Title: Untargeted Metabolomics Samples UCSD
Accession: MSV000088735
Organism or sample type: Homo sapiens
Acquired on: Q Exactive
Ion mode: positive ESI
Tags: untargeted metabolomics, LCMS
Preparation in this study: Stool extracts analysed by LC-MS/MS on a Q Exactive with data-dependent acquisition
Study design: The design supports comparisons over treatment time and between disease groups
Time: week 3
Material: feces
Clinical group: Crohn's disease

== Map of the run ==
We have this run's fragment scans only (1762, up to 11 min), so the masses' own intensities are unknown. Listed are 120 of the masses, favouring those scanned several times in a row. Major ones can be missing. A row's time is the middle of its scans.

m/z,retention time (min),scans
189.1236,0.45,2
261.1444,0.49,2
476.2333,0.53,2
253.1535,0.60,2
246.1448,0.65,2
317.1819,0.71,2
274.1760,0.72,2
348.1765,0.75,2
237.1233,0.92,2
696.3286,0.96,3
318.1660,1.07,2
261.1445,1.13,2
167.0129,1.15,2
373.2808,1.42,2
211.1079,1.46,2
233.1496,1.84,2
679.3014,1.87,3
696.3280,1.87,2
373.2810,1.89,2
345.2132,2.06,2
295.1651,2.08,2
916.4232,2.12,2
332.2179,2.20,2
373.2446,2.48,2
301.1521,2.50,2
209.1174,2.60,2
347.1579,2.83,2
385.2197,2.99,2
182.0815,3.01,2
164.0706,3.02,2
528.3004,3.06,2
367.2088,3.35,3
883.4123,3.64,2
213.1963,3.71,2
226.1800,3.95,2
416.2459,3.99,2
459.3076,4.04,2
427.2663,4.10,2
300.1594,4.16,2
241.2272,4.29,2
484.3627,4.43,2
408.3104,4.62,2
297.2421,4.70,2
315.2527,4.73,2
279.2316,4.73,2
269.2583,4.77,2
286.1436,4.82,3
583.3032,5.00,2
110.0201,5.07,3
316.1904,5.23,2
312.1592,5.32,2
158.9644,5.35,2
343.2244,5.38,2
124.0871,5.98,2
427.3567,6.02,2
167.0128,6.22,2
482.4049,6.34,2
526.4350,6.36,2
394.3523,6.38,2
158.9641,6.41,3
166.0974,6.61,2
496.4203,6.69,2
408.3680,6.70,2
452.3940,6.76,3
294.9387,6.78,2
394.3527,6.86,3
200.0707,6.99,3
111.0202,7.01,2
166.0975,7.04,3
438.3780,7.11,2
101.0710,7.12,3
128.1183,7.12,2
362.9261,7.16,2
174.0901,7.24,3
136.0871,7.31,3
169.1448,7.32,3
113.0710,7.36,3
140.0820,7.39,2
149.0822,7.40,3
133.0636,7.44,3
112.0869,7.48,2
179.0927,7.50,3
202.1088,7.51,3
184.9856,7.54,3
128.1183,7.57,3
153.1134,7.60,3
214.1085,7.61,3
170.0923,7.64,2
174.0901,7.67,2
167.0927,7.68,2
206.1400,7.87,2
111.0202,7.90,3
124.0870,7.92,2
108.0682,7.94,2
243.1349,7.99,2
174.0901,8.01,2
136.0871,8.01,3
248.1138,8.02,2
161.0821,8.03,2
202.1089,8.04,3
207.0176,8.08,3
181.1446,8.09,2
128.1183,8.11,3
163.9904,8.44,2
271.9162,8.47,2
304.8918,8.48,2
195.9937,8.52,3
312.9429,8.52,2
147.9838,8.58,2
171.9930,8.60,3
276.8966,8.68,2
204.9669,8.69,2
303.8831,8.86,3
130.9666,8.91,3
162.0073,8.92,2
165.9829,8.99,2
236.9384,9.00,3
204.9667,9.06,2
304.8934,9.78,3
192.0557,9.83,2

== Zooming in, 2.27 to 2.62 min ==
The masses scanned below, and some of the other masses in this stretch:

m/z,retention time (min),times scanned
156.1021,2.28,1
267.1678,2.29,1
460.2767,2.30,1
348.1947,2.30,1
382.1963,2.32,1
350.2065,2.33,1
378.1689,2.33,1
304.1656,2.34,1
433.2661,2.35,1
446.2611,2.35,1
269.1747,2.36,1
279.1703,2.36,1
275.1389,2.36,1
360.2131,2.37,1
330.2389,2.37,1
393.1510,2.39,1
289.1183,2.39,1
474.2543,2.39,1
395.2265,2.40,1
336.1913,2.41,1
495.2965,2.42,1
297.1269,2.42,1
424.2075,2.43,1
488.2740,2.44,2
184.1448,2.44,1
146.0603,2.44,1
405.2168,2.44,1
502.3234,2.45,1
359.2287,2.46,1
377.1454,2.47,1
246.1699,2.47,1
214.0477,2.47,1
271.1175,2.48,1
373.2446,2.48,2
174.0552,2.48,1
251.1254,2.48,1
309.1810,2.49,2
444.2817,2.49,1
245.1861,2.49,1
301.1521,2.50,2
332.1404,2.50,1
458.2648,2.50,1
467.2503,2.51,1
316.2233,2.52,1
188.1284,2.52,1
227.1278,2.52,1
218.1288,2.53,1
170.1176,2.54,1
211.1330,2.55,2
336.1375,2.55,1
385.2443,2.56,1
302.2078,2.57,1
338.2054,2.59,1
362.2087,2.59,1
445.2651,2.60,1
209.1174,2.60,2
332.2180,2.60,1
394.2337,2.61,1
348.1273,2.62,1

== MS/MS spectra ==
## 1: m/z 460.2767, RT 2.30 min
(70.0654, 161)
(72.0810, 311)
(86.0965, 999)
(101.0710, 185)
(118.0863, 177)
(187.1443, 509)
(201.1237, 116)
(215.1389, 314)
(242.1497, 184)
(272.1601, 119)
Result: C20H38N5O7+; most likely C20H37N5O7 as [M+H]+. No structure assigned.
Peaks:
- m/z 70.0654 C4H8N+
- m/z 72.0810 C4H10N+
- m/z 86.0965 C5H12N+
- m/z 101.0710 C4H9N2O+
- m/z 118.0863 C5H12NO2+
- m/z 187.1443 C9H19N2O2+
- m/z 201.1237 C9H17N2O3+
- m/z 215.1389 C10H19N2O3+
- m/z 242.1497 C11H20N3O3+
- m/z 272.1601 C12H22N3O4+

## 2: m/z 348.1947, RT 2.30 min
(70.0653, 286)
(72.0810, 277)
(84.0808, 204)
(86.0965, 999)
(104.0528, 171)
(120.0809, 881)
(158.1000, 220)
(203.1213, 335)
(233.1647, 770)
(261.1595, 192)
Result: Tentative composition C15H30N3O4S+.
Peaks:
- m/z 70.0653 C4H8N+
- m/z 72.0810 C4H10N+
- m/z 84.0808 C5H10N+
- m/z 86.0965 C5H12N+
- m/z 104.0528 C4H10NS+
- m/z 120.0809 C8H10N+
- m/z 158.1000 C8H16NS+
- m/z 203.1213 C9H19N2OS+
- m/z 233.1647 C14H21N2O+
- m/z 261.1595 C15H21N2O2+

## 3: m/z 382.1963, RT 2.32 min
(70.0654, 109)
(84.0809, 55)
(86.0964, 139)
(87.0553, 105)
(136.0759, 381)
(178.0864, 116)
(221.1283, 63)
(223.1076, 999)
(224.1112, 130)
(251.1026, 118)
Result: Tentatively Ser-Tyr-Ile, CCC(C)C(NC(=O)C(Cc1ccc(O)cc1)NC(=O)C(N)CO)C(=O)O or a related isomer (C18H27N3O6, [M+H]+). Class: Polypeptides.
Peaks:
- m/z 70.0654 C4H8N+
- m/z 84.0809 C5H10N+
- m/z 86.0964 C5H12N+
- m/z 87.0553 C3H7N2O+
- m/z 136.0759 C8H10NO+
- m/z 178.0864 C10H12NO2+
- m/z 221.1283 C12H17N2O2+
- m/z 223.1076 C11H15N2O3+
- m/z 251.1026 C12H15N2O4+
Candidates for C18H27N3O6 [M+H]+, with the chance of each:
- Ser-Tyr-Ile, CCC(C)C(NC(=O)C(Cc1ccc(O)cc1)NC(=O)C(N)CO)C(=O)O (18%)
- Ser-Tyr-Leu, CC(C)CC(NC(=O)C(Cc1ccc(O)cc1)NC(=O)C(N)CO)C(=O)O (13%)
- other (69%)

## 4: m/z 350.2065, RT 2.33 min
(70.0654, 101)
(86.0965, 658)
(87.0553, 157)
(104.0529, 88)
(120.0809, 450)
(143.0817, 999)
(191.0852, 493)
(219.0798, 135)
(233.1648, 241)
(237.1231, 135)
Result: Tentatively Leu-Ala-Phe, CC(C)CC(N)C(=O)NC(C)C(=O)NC(Cc1ccccc1)C(=O)O or a related isomer (C18H27N3O4, [M+H]+). Class: Polypeptides.
Peaks:
- m/z 70.0654 C4H8N+
- m/z 86.0965 C5H12N+
- m/z 87.0553 C3H7N2O+
- m/z 120.0809 C8H10N+
- m/z 143.0817 C6H11N2O2+
- m/z 191.0852 C15H11+
- m/z 233.1648 C14H21N2O+
- m/z 237.1231 C12H17N2O3+

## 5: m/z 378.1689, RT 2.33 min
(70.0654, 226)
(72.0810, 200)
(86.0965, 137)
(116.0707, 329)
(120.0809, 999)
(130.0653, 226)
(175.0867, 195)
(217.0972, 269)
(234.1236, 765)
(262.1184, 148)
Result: C15H28N3O6S+; most likely C15H27N3O6S as [M+H]+. No structure assigned. This scan alone may not settle the call.
Peaks:
- m/z 70.0654 C4H8N+
- m/z 72.0810 C4H10N+
- m/z 86.0965 C5H12N+
- m/z 116.0707 C5H10NO2+
- m/z 120.0809 C8H10N+
- m/z 130.0653 C9H8N+
- m/z 175.0867 C10H11N2O+
- m/z 217.0972 C12H13N2O2+
- m/z 234.1236 C12H16N3O2+
- m/z 262.1184 C13H16N3O3+

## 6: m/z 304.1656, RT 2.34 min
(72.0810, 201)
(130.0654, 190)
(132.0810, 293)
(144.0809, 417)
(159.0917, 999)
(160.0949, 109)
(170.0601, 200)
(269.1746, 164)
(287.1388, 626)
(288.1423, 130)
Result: [M+H]+ of C16H21N3O3; probably tryptophylvaline, CC(C)C(NC(=O)C(N)Cc1c[nH]c2ccccc12)C(=O)O or a near isomer. Class: Carboxylic acids and derivatives.
Peaks:
- m/z 72.0810 C4H10N+
- m/z 130.0654 C9H8N+
- m/z 132.0810 C9H10N+
- m/z 144.0809 C10H10N+
- m/z 159.0917 C10H11N2+
- m/z 170.0601 C11H8NO+
- m/z 287.1388 C16H19N2O3+

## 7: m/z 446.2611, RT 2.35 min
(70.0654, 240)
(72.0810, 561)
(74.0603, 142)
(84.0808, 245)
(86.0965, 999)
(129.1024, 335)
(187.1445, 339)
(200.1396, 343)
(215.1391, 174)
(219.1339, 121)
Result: Tentative composition C19H36N5O7+. This scan alone may not settle the call.
Peaks:
- m/z 70.0654 C4H8N+
- m/z 72.0810 C4H10N+
- m/z 74.0603 C3H8NO+
- m/z 84.0808 C5H10N+
- m/z 86.0965 C5H12N+
- m/z 129.1024 C6H13N2O+
- m/z 187.1445 C9H19N2O2+
- m/z 200.1396 C9H18N3O2+
- m/z 215.1391 C10H19N2O3+
- m/z 219.1339 C9H19N2O4+

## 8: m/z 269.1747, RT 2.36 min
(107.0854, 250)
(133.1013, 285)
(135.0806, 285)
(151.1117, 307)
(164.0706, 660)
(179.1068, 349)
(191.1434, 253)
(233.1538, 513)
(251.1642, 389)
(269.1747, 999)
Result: Mass differences fit H2O to 251.1642, 2 H2O to 233.1538. Small ions: 151.1117 C10H15O+, 135.0806 C9H11O+, 133.1013 C10H13+, 107.0854 C8H11+. Formula: undetermined. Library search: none.

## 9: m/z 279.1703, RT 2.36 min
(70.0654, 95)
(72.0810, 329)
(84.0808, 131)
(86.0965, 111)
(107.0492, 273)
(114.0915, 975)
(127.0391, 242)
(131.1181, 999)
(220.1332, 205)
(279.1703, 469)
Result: C15H23N2O3+; most likely C15H22N2O3 as [M+H]+. No structure assigned. Class: Phenols.
Peaks:
- m/z 70.0654 C4H8N+
- m/z 72.0810 C4H10N+
- m/z 84.0808 C5H10N+
- m/z 86.0965 C5H12N+
- m/z 107.0492 C7H7O+
- m/z 114.0915 C6H12NO+
- m/z 127.0391 C6H7O3+
- m/z 131.1181 C6H15N2O+
- m/z 220.1332 C13H18NO2+
- m/z 279.1703 precursor
Candidates for C15H22N2O3 [M+H]+, with the chance of each:
- CC(=O)NCCCCNC(=O)CCc1ccccc1O (in silico) (13%)
- CC(=O)NCCCCNC(=O)CCc1ccc(O)cc1 (in silico) (3%)
- other (84%)

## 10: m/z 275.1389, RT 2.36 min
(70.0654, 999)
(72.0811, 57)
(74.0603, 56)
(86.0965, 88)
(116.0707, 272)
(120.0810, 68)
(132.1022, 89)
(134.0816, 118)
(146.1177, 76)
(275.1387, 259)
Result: C15H19N2O3+; most likely C15H18N2O3 as [M+H]+. No structure assigned. Class: Carboxylic acids and derivatives.
Peaks:
- m/z 70.0654 C4H8N+
- m/z 72.0811 C4H10N+
- m/z 74.0603 C3H8NO+
- m/z 86.0965 C5H12N+
- m/z 116.0707 C5H10NO2+
- m/z 120.0810 C8H10N+
- m/z 132.1022 C6H14NO2+
- m/z 134.0816 C5H12NO3+
- m/z 275.1387 precursor

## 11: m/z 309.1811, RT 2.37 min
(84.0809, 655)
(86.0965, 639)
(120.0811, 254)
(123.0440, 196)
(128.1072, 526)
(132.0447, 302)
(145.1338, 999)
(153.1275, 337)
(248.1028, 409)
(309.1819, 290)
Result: Tentative composition C16H25N2O4+.
Peaks:
- m/z 84.0809 C5H10N+
- m/z 86.0965 C5H12N+
- m/z 120.0811 C8H10N+
- m/z 123.0440 C7H7O2+
- m/z 128.1072 C7H14NO+
- m/z 132.0447 C8H6NO+
- m/z 145.1338 C7H17N2O+
- m/z 153.1275 C10H17O+
- m/z 309.1819 precursor

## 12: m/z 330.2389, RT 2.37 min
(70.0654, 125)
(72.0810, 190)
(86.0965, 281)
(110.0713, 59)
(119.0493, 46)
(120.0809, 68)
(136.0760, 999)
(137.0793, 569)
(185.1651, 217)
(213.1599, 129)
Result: C16H32N3O4+; most likely C16H31N3O4 as [M+H]+. No structure assigned. Another ion of the same compound would help confirm this.
Peaks:
- m/z 70.0654 C4H8N+
- m/z 72.0810 C4H10N+
- m/z 86.0965 C5H12N+
- m/z 110.0713 C5H8N3+
- m/z 119.0493 C8H7O+
- m/z 120.0809 C8H10N+
- m/z 136.0760 C8H10NO+
- m/z 185.1651 C10H21N2O+
- m/z 213.1599 C11H21N2O2+

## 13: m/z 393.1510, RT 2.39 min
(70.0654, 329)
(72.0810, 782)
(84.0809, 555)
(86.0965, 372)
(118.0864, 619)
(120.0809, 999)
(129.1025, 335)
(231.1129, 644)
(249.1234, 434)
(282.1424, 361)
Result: Small ions: 129.1025 C6H13N2O+, 120.0809 C8H10N+, 118.0864 C5H12NO2+, 86.0965 C5H12N+, 84.0809 C5H10N+, 72.0810 C4H10N+, 70.0654 C4H8N+. Candidate ion formulas, none certain: C15H25N2O10+ 0.29; C16H29N2O5S2+ 0.10. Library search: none.

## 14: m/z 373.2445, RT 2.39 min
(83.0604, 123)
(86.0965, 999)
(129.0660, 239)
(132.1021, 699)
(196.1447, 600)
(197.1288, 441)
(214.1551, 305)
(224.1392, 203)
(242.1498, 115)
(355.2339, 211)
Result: C17H33N4O5+; most likely C17H32N4O5 as [M+H]+. No structure assigned.
Peaks:
- m/z 83.0604 C4H7N2+
- m/z 86.0965 C5H12N+
- m/z 129.0660 C5H9N2O2+
- m/z 132.1021 C6H14NO2+
- m/z 196.1447 C10H18N3O+
- m/z 197.1288 C10H17N2O2+
- m/z 214.1551 C10H20N3O2+
- m/z 224.1392 C11H18N3O2+
- m/z 242.1498 C11H20N3O3+
- m/z 355.2339 C17H31N4O4+
Candidates for C17H32N4O5 [M+H]+, with the chance of each:
- Gln-Ile-Leu, CCC(C)C(NC(=O)C(N)CCC(N)=O)C(=O)NC(CC(C)C)C(=O)O (8%)
- Gln-Leu-Ile, CCC(C)C(NC(=O)C(CC(C)C)NC(=O)C(N)CCC(N)=O)C(=O)O (5%)
- Gln-Leu-Leu, CC(C)CC(NC(=O)C(CC(C)C)NC(=O)C(N)CCC(N)=O)C(=O)O (5%)
- other (82%)

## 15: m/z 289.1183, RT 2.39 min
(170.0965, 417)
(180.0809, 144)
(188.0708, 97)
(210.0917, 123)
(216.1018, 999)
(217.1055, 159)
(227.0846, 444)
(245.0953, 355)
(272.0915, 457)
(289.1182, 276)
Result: C15H17N2O4+; most likely C15H16N2O4 as [M+H]+. No structure assigned. Class: Harmala alkaloids.
Peaks:
- m/z 170.0965 C12H12N+
- m/z 180.0809 C13H10N+
- m/z 188.0708 C11H10NO2+
- m/z 210.0917 C14H12NO+
- m/z 216.1018 C13H14NO2+
- m/z 272.0915 C15H14NO4+
- m/z 289.1182 precursor
Candidates for C15H16N2O4 [M+H]+, with the chance of each:
- O=C(O)CCC1NC(C(=O)O)Cc2c1[nH]c1ccccc21 (50%)
- O=C(O)CCC1(C(=O)O)NCCc2c1[nH]c1ccccc21 (5%)
- other (45%)

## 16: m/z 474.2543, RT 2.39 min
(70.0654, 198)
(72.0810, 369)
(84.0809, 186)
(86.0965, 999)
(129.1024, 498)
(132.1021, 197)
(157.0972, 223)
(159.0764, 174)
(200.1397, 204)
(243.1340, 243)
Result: Tentative composition C20H36N5O8+.
Peaks:
- m/z 70.0654 C4H8N+
- m/z 72.0810 C4H10N+
- m/z 84.0809 C5H10N+
- m/z 86.0965 C5H12N+
- m/z 129.1024 C6H13N2O+
- m/z 132.1021 C6H14NO2+
- m/z 157.0972 C7H13N2O2+
- m/z 159.0764 C6H11N2O3+
- m/z 200.1397 C9H18N3O2+
- m/z 243.1340 C11H19N2O4+

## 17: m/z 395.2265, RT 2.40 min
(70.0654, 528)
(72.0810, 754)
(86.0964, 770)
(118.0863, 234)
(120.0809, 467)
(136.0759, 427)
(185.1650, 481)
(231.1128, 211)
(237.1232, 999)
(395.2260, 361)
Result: Elutes with scan 14, and the two masses fit one molecule, C17H32N4O5, as [M+H]+ there and [M+Na]+ here. The ion is then C17H32N4NaO5+.
Peaks:
- m/z 70.0654 C4H8N+
- m/z 72.0810 C4H10N+
- m/z 86.0964 C5H12N+
- m/z 118.0863 C5H12NO2+
- m/z 120.0809 C8H10N+
- m/z 136.0759 C8H10NO+
- m/z 185.1650 C10H21N2O+
- m/z 237.1232 C12H17N2O3+
- m/z 395.2260 precursor

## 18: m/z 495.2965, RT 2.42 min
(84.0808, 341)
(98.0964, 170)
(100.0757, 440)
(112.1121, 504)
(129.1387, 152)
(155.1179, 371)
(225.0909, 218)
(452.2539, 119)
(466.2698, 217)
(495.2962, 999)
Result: C28H39N4O4+; most likely C28H38N4O4 as [M+H]+. No structure assigned. Class: Macrolactams.
Peaks:
- m/z 84.0808 C5H10N+
- m/z 98.0964 C6H12N+
- m/z 100.0757 C5H10NO+
- m/z 112.1121 C7H14N+
- m/z 129.1387 C7H17N2+
- m/z 155.1179 C8H15N2O+
- m/z 225.0909 C15H13O2+
- m/z 452.2539 C26H34N3O4+
- m/z 466.2698 C27H36N3O4+
- m/z 495.2962 precursor
Candidates for C28H38N4O4 [M+H]+, with the chance of each:
- O=C1CC2NCCCNCCCCN(CCCN1)C(=O)CCc1ccc(O)c(c1)Oc1ccc2cc1 (in silico) (17%)
- O=C1CC2NCCCNCCCCN(CCCN1)C(=O)C(Cc1ccc(O)cc1)c1cc2ccc1O (in silico) (3%)
- other (80%)

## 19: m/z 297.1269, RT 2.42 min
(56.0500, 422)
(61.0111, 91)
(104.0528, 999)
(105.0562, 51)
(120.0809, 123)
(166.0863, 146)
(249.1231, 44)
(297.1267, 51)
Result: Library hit: H-Met-Phe-OH; C14H20N2O3S; [M+H]+; CSCCC(N)C(=O)NC(Cc1ccccc1)C(=O)O. Belongs to Carboxylic acids and derivatives.
Peaks:
- m/z 56.0500 C3H6N+
- m/z 61.0111 C2H5S+
- m/z 104.0528 C4H10NS+ (*C(N)CCSC)
- m/z 120.0809 C8H10N+ phenylalanine immonium
- m/z 166.0863 C9H12NO2+ (*NC(Cc1ccccc1)C(=O)O)
- m/z 249.1231 C13H17N2O3+
- m/z 297.1267 precursor

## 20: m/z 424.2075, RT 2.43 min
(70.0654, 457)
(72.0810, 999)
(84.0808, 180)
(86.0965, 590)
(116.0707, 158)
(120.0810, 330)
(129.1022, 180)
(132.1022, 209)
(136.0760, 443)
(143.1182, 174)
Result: C20H30N3O7+; most likely C20H29N3O7 as [M+H]+. No structure assigned. This scan alone may not settle the call.
Peaks:
- m/z 70.0654 C4H8N+
- m/z 72.0810 C4H10N+
- m/z 84.0808 C5H10N+
- m/z 86.0965 C5H12N+
- m/z 116.0707 C5H10NO2+
- m/z 120.0810 C8H10N+
- m/z 129.1022 C6H13N2O+
- m/z 132.1022 C6H14NO2+
- m/z 136.0760 C8H10NO+
- m/z 143.1182 C7H15N2O+

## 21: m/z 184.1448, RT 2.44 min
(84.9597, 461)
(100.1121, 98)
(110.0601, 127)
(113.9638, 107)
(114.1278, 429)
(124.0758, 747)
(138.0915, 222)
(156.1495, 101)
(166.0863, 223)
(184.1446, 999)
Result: Tentative composition C9H18N3O+. The call may need more than this one scan.
Peaks:
- m/z 100.1121 C6H14N+
- m/z 110.0601 C6H8NO+
- m/z 114.1278 C7H16N+
- m/z 124.0758 C7H10NO+
- m/z 138.0915 C8H12NO+
- m/z 156.1495 C8H18N3+
- m/z 184.1446 precursor
Candidates for C9H17N3O [M+H]+, with the chance of each:
- CCCCCC1C(=O)N=C(N)N1C (in silico) (10%)
- other (90%)

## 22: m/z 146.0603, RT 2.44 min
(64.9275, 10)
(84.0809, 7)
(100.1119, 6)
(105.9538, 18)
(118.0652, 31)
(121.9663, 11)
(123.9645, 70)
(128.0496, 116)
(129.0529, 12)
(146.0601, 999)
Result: Composition C9H8NO+; not identified further.
Peaks:
- m/z 118.0652 C8H8N+
- m/z 128.0496 C9H6N+
- m/z 146.0601 precursor

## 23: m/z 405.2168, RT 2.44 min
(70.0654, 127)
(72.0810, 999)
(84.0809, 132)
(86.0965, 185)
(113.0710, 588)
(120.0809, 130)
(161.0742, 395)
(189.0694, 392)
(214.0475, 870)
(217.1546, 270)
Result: Tentative composition C17H33N4O5S+.
Peaks:
- m/z 70.0654 C4H8N+
- m/z 72.0810 C4H10N+
- m/z 84.0809 C5H10N+
- m/z 86.0965 C5H12N+
- m/z 113.0710 C5H9N2O+
- m/z 120.0809 C8H10N+
- m/z 161.0742 C6H13N2OS+
- m/z 217.1546 C10H21N2O3+
Candidates for C17H32N4O5S [M+H]+, with the chance of each:
- CSCCC(NC(=O)CN)C(=O)NC(C(=O)NC(C(=O)O)C(C)C)C(C)C (32%)
- CSCCC(N)C(=O)NCC(=O)NC(C(=O)NC(C(=O)O)C(C)C)C(C)C (in silico) (3%)
- other (65%)

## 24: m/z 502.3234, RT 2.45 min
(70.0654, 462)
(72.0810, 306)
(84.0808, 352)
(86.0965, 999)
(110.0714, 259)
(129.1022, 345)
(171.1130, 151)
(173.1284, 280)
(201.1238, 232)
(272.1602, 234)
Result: Tentative composition C23H44N5O7+.
Peaks:
- m/z 70.0654 C4H8N+
- m/z 72.0810 C4H10N+
- m/z 84.0808 C5H10N+
- m/z 86.0965 C5H12N+
- m/z 110.0714 C5H8N3+
- m/z 129.1022 C6H13N2O+
- m/z 171.1130 C8H15N2O2+
- m/z 173.1284 C8H17N2O2+
- m/z 201.1238 C9H17N2O3+
- m/z 272.1602 C12H22N3O4+

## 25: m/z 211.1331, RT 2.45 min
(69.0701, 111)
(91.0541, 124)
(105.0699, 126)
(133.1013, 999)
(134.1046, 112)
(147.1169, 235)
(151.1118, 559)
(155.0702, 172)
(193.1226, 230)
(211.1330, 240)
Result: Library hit: Jasmonic acid; C12H18O3; [M+H]+; CCC=CCC1C(=O)CCC1CC(=O)O.
Peaks:
- m/z 69.0701 C5H9+ (*CC=CCC)
- m/z 91.0541 C7H7+
- m/z 105.0699 C8H9+
- m/z 133.1013 C10H13+
- m/z 147.1169 C11H15+
- m/z 151.1118 C10H15O+ (*C1CCC(=O)C1CC=CCC)
- m/z 155.0702 C8H11O3+ (*CC1C(=O)CCC1CC(=O)O)
- m/z 193.1226 C12H17O2+
- m/z 211.1330 precursor

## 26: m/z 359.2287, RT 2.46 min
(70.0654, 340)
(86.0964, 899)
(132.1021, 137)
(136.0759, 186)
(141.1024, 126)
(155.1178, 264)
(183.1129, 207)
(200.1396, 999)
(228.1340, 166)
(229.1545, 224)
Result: Tentatively Asn-Leu-Ile, CCC(C)C(NC(=O)C(CC(C)C)NC(=O)C(N)CC(N)=O)C(=O)O or a related isomer (C16H30N4O5, [M+H]+). Class: Polypeptides.
Peaks:
- m/z 70.0654 C4H8N+
- m/z 86.0964 C5H12N+
- m/z 132.1021 C6H14NO2+
- m/z 136.0759 C8H10NO+
- m/z 141.1024 C7H13N2O+
- m/z 155.1178 C8H15N2O+
- m/z 183.1129 C9H15N2O2+
- m/z 200.1396 C9H18N3O2+
- m/z 228.1340 C10H18N3O3+
- m/z 229.1545 C11H21N2O3+

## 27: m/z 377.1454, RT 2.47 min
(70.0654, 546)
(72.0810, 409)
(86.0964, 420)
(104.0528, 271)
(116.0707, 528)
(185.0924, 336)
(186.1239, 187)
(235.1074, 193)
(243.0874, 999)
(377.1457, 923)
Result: Tentatively Riboflavin, Cc1cc2nc3c(=O)[nH]c(=O)nc-3n(CC(O)C(O)C(O)CO)c2cc1C (C17H20N4O6, [M+H]+).
Peaks:
- m/z 70.0654 C4H8N+
- m/z 72.0810 C4H10N+
- m/z 86.0964 C5H12N+
- m/z 116.0707 C5H10NO2+
- m/z 185.0924 C8H13N2O3+
- m/z 186.1239 C8H16N3O2+
- m/z 235.1074 C12H15N2O3+
- m/z 243.0874 C12H11N4O2+
- m/z 377.1457 precursor
Candidates for C17H20N4O6 [M+H]+, with the chance of each:
- Riboflavin, Cc1cc2nc3c(=O)[nH]c(=O)nc-3n(CC(O)C(O)C(O)CO)c2cc1C (56%)
- Cc1cc2nc3[nH]c(=O)n(CC(O)C(O)C(O)CO)c(=O)c3nc2cc1C (9%)
- Cc1cccc2c1nc1c(=O)n(C)c(=O)nc-1n2CC(O)C(O)C(O)CO (8%)
- Cc1cc2nc(-c3nnco3)c(=O)n(CC(O)C(O)C(O)CO)c2cc1C (5%)
- Cc1ccc2c(nc3c(=O)[nH]c(=O)nc-3n2CC(O)C(O)C(O)CO)c1C (5%)
- other (17%)

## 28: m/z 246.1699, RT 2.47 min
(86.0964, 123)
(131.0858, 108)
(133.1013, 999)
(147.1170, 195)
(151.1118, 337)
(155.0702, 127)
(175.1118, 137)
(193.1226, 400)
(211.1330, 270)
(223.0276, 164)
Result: C12H24NO4+; most likely C12H20O4 as [M+NH4]+. No structure assigned.
Peaks:
- m/z 131.0858 C10H11+
- m/z 133.1013 C10H13+
- m/z 147.1170 C11H15+
- m/z 151.1118 C10H15O+
- m/z 175.1118 C12H15O+
- m/z 193.1226 C12H17O2+
- m/z 211.1330 C12H19O3+
Candidates for C12H20O4 [M+NH4]+, with the chance of each:
- 11-hydroxy-9,10-dihydrojasmonic acid, CC(O)CCCC1C(=O)CCC1CC(=O)O (19%)
- 12-hydroxy-9,10-dihydrojasmonic acid, O=C(O)CC1CCC(=O)C1CCCCCO (3%)
- other (78%)

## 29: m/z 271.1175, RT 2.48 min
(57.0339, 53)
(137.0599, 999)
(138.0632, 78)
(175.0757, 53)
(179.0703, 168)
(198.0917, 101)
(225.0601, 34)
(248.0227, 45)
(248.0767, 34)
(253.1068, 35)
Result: C13H19O6+; most likely C13H18O6 as [M+H]+. No structure assigned.
Peaks:
- m/z 57.0339 C3H5O+
- m/z 137.0599 C8H9O2+
- m/z 175.0757 C11H11O2+
- m/z 179.0703 C10H11O3+
Candidates for C13H18O6 [M+H]+, with the chance of each:
- COc1cc(CCC(=O)OCC(O)CO)ccc1O (in silico) (10%)
- COc1ccc(CCC(=O)OCC(O)CO)cc1O (in silico) (4%)
- COc1cc(CCC(=O)OC(CO)CO)ccc1O (in silico) (3%)
- other (83%)

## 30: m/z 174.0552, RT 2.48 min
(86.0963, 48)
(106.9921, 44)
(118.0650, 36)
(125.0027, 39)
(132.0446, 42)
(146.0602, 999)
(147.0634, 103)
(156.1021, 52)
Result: Composition C10H8NO2+; not identified further.
Peaks:
- m/z 132.0446 C8H6NO+
- m/z 146.0602 C9H8NO+
Candidates, with the chance of each:
- N-Phenylmaleimide, O=C1C=CC(=O)N1c1ccccc1 as [M+H]+ (9%)
- (2-oxo-2,3-dihydro-1H-indol-3-yl)acetic acid, O=C(O)CC1C(O)=Nc2ccccc21 as [M+H-H2O]+ (6%)
- other (85%)

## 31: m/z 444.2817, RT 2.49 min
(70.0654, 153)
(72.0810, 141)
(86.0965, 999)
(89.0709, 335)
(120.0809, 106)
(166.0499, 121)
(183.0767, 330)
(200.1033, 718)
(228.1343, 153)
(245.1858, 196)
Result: C20H38N5O6+; most likely C20H37N5O6 as [M+H]+. No structure assigned.
Peaks:
- m/z 70.0654 C4H8N+
- m/z 72.0810 C4H10N+
- m/z 86.0965 C5H12N+
- m/z 89.0709 C3H9N2O+
- m/z 120.0809 C8H10N+
- m/z 166.0499 C8H8NO3+
- m/z 183.0767 C8H11N2O3+
- m/z 200.1033 C8H14N3O3+
- m/z 228.1343 C10H18N3O3+
- m/z 245.1858 C12H25N2O3+

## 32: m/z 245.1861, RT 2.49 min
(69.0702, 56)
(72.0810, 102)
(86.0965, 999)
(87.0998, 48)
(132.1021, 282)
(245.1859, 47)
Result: [M+H]+, C12H24N2O3, CCC(C)C(NC(=O)C(N)CC(C)C)C(=O)O, H-Leu-Ile-OH [level 2] Stereochemistry is not determined.
Peaks:
- m/z 69.0702 C5H9+
- m/z 72.0810 C4H10N+
- m/z 86.0965 C5H12N+
- m/z 132.1021 C6H14NO2+
- m/z 245.1859 precursor

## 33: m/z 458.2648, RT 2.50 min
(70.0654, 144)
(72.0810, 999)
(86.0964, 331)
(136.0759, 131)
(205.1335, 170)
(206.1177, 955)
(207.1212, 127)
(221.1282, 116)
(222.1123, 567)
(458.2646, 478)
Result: C25H36N3O5+; most likely C25H35N3O5 as [M+H]+. No structure assigned. Class: Phenols.
Peaks:
- m/z 70.0654 C4H8N+
- m/z 72.0810 C4H10N+
- m/z 86.0964 C5H12N+
- m/z 136.0759 C8H10NO+
- m/z 205.1335 C12H17N2O+
- m/z 206.1177 C12H16NO2+
- m/z 221.1282 C12H17N2O2+
- m/z 222.1123 C12H16NO3+
- m/z 458.2646 precursor
Candidates for C25H35N3O5 [M+H]+, with the chance of each:
- NCCCCN(CCCNC(=O)CCc1ccc(O)cc1)C(=O)CCc1ccc(O)c(O)c1 (in silico) (10%)
- NCCCCN(CCCNC(=O)CCc1ccc(O)c(O)c1)C(=O)CCc1ccc(O)cc1 (in silico) (6%)
- other (84%)

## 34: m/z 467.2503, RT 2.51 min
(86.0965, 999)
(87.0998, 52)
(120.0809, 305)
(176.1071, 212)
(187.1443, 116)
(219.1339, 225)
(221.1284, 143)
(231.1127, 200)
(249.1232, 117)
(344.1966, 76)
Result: C22H35N4O7+; most likely C22H34N4O7 as [M+H]+. No structure assigned. Class: Polypeptides.
Peaks:
- m/z 86.0965 C5H12N+
- m/z 120.0809 C8H10N+
- m/z 176.1071 C11H14NO+
- m/z 187.1443 C9H19N2O2+
- m/z 219.1339 C9H19N2O4+
- m/z 221.1284 C12H17N2O2+
- m/z 231.1127 C13H15N2O2+
- m/z 249.1232 C13H17N2O3+
- m/z 344.1966 C19H26N3O3+
Candidates for C22H34N4O7 [M+H]+, with the chance of each:
- CCC(C)C(NC(=O)C(NC(=O)C(N)Cc1ccccc1)C(C)O)C(=O)NC(CO)C(=O)O (in silico) (15%)
- other (85%)

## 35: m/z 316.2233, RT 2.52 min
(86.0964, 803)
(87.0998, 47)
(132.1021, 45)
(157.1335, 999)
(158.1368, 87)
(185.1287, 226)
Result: C15H30N3O4+; most likely C15H29N3O4 as [M+H]+. No structure assigned.
Peaks:
- m/z 86.0964 C5H12N+
- m/z 132.1021 C6H14NO2+
- m/z 157.1335 C8H17N2O+
- m/z 185.1287 C9H17N2O2+
Candidates for C15H29N3O4 [M+H]+, with the chance of each:
- Ala-Ile-Ile, CCC(C)C(NC(=O)C(NC(=O)C(C)N)C(C)CC)C(=O)O (8%)
- Ala-Ile-Leu, CCC(C)C(NC(=O)C(C)N)C(=O)NC(CC(C)C)C(=O)O (6%)
- Ala-Leu-Ile, CCC(C)C(NC(=O)C(CC(C)C)NC(=O)C(C)N)C(=O)O (5%)
- Ala-Leu-Leu, CC(C)CC(NC(=O)C(CC(C)C)NC(=O)C(C)N)C(=O)O (3%)
- other (78%)

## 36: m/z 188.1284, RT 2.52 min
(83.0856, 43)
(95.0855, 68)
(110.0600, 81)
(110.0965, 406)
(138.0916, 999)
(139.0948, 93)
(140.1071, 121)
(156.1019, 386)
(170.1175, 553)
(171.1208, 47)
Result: C9H18NO3+; most likely C9H17NO3 as [M+H]+. No structure assigned.
Peaks:
- m/z 83.0856 C6H11+
- m/z 95.0855 C7H11+
- m/z 110.0600 C6H8NO+
- m/z 110.0965 C7H12N+
- m/z 138.0916 C8H12NO+
- m/z 140.1071 C8H14NO+
- m/z 156.1019 C8H14NO2+
- m/z 170.1175 C9H16NO2+

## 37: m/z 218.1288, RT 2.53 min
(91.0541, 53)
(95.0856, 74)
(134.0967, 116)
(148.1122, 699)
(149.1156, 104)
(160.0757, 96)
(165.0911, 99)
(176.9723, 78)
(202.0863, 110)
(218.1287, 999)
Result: Tentative composition C12H16N3O+.
Peaks:
- m/z 91.0541 C7H7+
- m/z 95.0856 C7H11+
- m/z 134.0967 C9H12N+
- m/z 148.1122 C10H14N+
- m/z 160.0757 C10H10NO+
- m/z 218.1287 precursor

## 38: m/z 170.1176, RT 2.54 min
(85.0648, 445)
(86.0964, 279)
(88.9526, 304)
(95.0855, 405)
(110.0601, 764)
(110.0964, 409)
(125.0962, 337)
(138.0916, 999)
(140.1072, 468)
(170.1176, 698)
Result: Elutes with scan 36, and together they fit one molecule, C9H17NO3, as [M+H]+ there and [M+H-H2O]+ here. The ion is then C9H16NO2+.
Peaks:
- m/z 85.0648 C5H9O+
- m/z 86.0964 C5H12N+
- m/z 95.0855 C7H11+
- m/z 110.0601 C6H8NO+
- m/z 110.0964 C7H12N+
- m/z 125.0962 C8H13O+
- m/z 138.0916 C8H12NO+
- m/z 140.1072 C8H14NO+
- m/z 170.1176 precursor

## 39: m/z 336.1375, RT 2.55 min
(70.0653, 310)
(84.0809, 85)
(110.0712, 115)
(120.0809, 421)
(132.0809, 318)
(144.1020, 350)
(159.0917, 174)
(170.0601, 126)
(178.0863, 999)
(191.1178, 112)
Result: Tentative composition C16H22N3O3S+.
Peaks:
- m/z 70.0653 C4H8N+
- m/z 84.0809 C5H10N+
- m/z 110.0712 C5H8N3+
- m/z 120.0809 C8H10N+
- m/z 132.0809 C9H10N+
- m/z 144.1020 C7H14NO2+
- m/z 159.0917 C10H11N2+
- m/z 178.0863 C10H12NO2+
- m/z 191.1178 C11H15N2O+

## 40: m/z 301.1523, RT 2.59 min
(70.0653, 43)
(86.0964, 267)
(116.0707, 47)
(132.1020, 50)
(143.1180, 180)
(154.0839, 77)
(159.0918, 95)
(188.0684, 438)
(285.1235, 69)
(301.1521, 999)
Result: C15H22N2NaO3+; most likely C15H22N2O3 as [M+Na]+. No structure assigned. Class: Carboxylic acids and derivatives.
Peaks:
- m/z 70.0653 C4H8N+
- m/z 86.0964 C5H12N+
- m/z 116.0707 C5H10NO2+
- m/z 132.1020 C6H14NO2+
- m/z 143.1180 C7H15N2O+
- m/z 154.0839 C6H13NNaO2+
- m/z 159.0918 C10H11N2+
- m/z 188.0684 C9H11NNaO2+
- m/z 301.1521 precursor

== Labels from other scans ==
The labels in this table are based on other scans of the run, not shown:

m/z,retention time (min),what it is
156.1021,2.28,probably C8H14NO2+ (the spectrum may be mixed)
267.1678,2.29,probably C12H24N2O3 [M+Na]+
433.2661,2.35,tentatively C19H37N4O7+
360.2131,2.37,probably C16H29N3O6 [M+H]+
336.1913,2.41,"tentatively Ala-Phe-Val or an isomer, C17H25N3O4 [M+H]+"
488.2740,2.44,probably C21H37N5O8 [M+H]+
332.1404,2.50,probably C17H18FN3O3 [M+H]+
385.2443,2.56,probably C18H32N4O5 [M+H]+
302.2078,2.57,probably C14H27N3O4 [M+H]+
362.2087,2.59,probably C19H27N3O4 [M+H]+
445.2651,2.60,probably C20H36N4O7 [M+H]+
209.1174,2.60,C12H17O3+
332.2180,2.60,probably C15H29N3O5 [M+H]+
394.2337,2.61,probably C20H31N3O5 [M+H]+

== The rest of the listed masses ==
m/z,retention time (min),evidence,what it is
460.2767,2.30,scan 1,probably C20H37N5O7 [M+H]+
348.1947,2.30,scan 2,tentatively C15H30N3O4S+
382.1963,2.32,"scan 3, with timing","tentatively Ser-Tyr-Ile or an isomer, C18H27N3O6 [M+H]+, though it may just be [M+Na]+ of the molecule that gives 360.2131 (C16H29N3O6)"
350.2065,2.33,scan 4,"tentatively Leu-Ala-Phe or an isomer, C18H27N3O4 [M+H]+"
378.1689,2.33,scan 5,probably C15H27N3O6S [M+H]+
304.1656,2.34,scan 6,"likely tryptophylvaline or an isomer, C16H21N3O3 [M+H]+"
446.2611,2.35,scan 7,tentatively C19H36N5O7+
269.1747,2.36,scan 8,not assigned
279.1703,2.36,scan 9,probably C15H22N2O3 [M+H]+
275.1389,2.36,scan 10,probably C15H18N2O3 [M+H]+
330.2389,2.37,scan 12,probably C16H31N3O4 [M+H]+
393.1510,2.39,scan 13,not assigned
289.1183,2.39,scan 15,probably C15H16N2O4 [M+H]+
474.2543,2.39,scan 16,tentatively C20H36N5O8+
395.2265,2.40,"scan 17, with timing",probably [M+Na]+ of the molecule that gives 373.2446 (C17H32N4O5)
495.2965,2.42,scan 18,probably C28H38N4O4 [M+H]+
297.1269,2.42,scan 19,"putatively H-Met-Phe-OH, C14H20N2O3S [M+H]+"
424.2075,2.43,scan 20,probably C20H29N3O7 [M+H]+
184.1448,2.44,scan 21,tentatively C9H18N3O+
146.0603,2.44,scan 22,C9H8NO+
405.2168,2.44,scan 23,tentatively C17H33N4O5S+
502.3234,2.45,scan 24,tentatively C23H44N5O7+
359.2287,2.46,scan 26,"tentatively Asn-Leu-Ile or an isomer, C16H30N4O5 [M+H]+"
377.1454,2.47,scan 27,"tentatively Riboflavin, C17H20N4O6 [M+H]+"
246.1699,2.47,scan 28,probably C12H20O4 [M+NH4]+
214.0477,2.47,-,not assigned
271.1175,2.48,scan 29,probably C13H18O6 [M+H]+
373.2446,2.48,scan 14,probably C17H32N4O5 [M+H]+
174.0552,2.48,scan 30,C10H8NO2+
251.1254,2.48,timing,probably [M+Na]+ of the molecule that gives 246.1699 (C12H20O4)
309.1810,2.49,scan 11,tentatively C16H25N2O4+
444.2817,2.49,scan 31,probably C20H37N5O6 [M+H]+
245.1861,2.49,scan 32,"putatively H-Leu-Ile-OH or an isomer, C12H24N2O3 [M+H]+"
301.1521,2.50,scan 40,probably C15H22N2O3 [M+Na]+
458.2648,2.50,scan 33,probably C25H35N3O5 [M+H]+
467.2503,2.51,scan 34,probably C22H34N4O7 [M+H]+
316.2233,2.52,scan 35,probably C15H29N3O4 [M+H]+
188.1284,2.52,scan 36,probably C9H17NO3 [M+H]+
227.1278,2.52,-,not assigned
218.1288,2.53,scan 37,tentatively C12H16N3O+
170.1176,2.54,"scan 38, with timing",probably [M+H-H2O]+ of the molecule that gives 188.1284 (C9H17NO3)
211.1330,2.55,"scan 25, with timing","putatively Jasmonic acid, C12H18O3 [M+H]+, though it may just be [M+H-H2O]+ of the molecule that gives 246.1699 (C12H20O4)"
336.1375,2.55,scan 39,tentatively C16H22N3O3S+
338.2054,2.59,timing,probably [M+Na]+ of the molecule that gives 316.2233 (C15H29N3O4)
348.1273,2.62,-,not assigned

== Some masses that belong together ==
- At 2.47 min, 2 masses probably come from one molecule, C12H20O4: 246.1699 [M+NH4]+ and 251.1254 [M+Na]+.
- At 2.48 min, 2 masses probably come from one molecule, C17H32N4O5: 373.2446 [M+H]+ and 395.2265 [M+Na]+.
- At 2.52 min, 2 masses probably come from one molecule, C15H29N3O4: 316.2233 [M+H]+ and 338.2054 [M+Na]+.
- At 2.52 min, 2 masses probably come from one molecule, C9H17NO3: 188.1284 [M+H]+ and 170.1176 [M+H-H2O]+.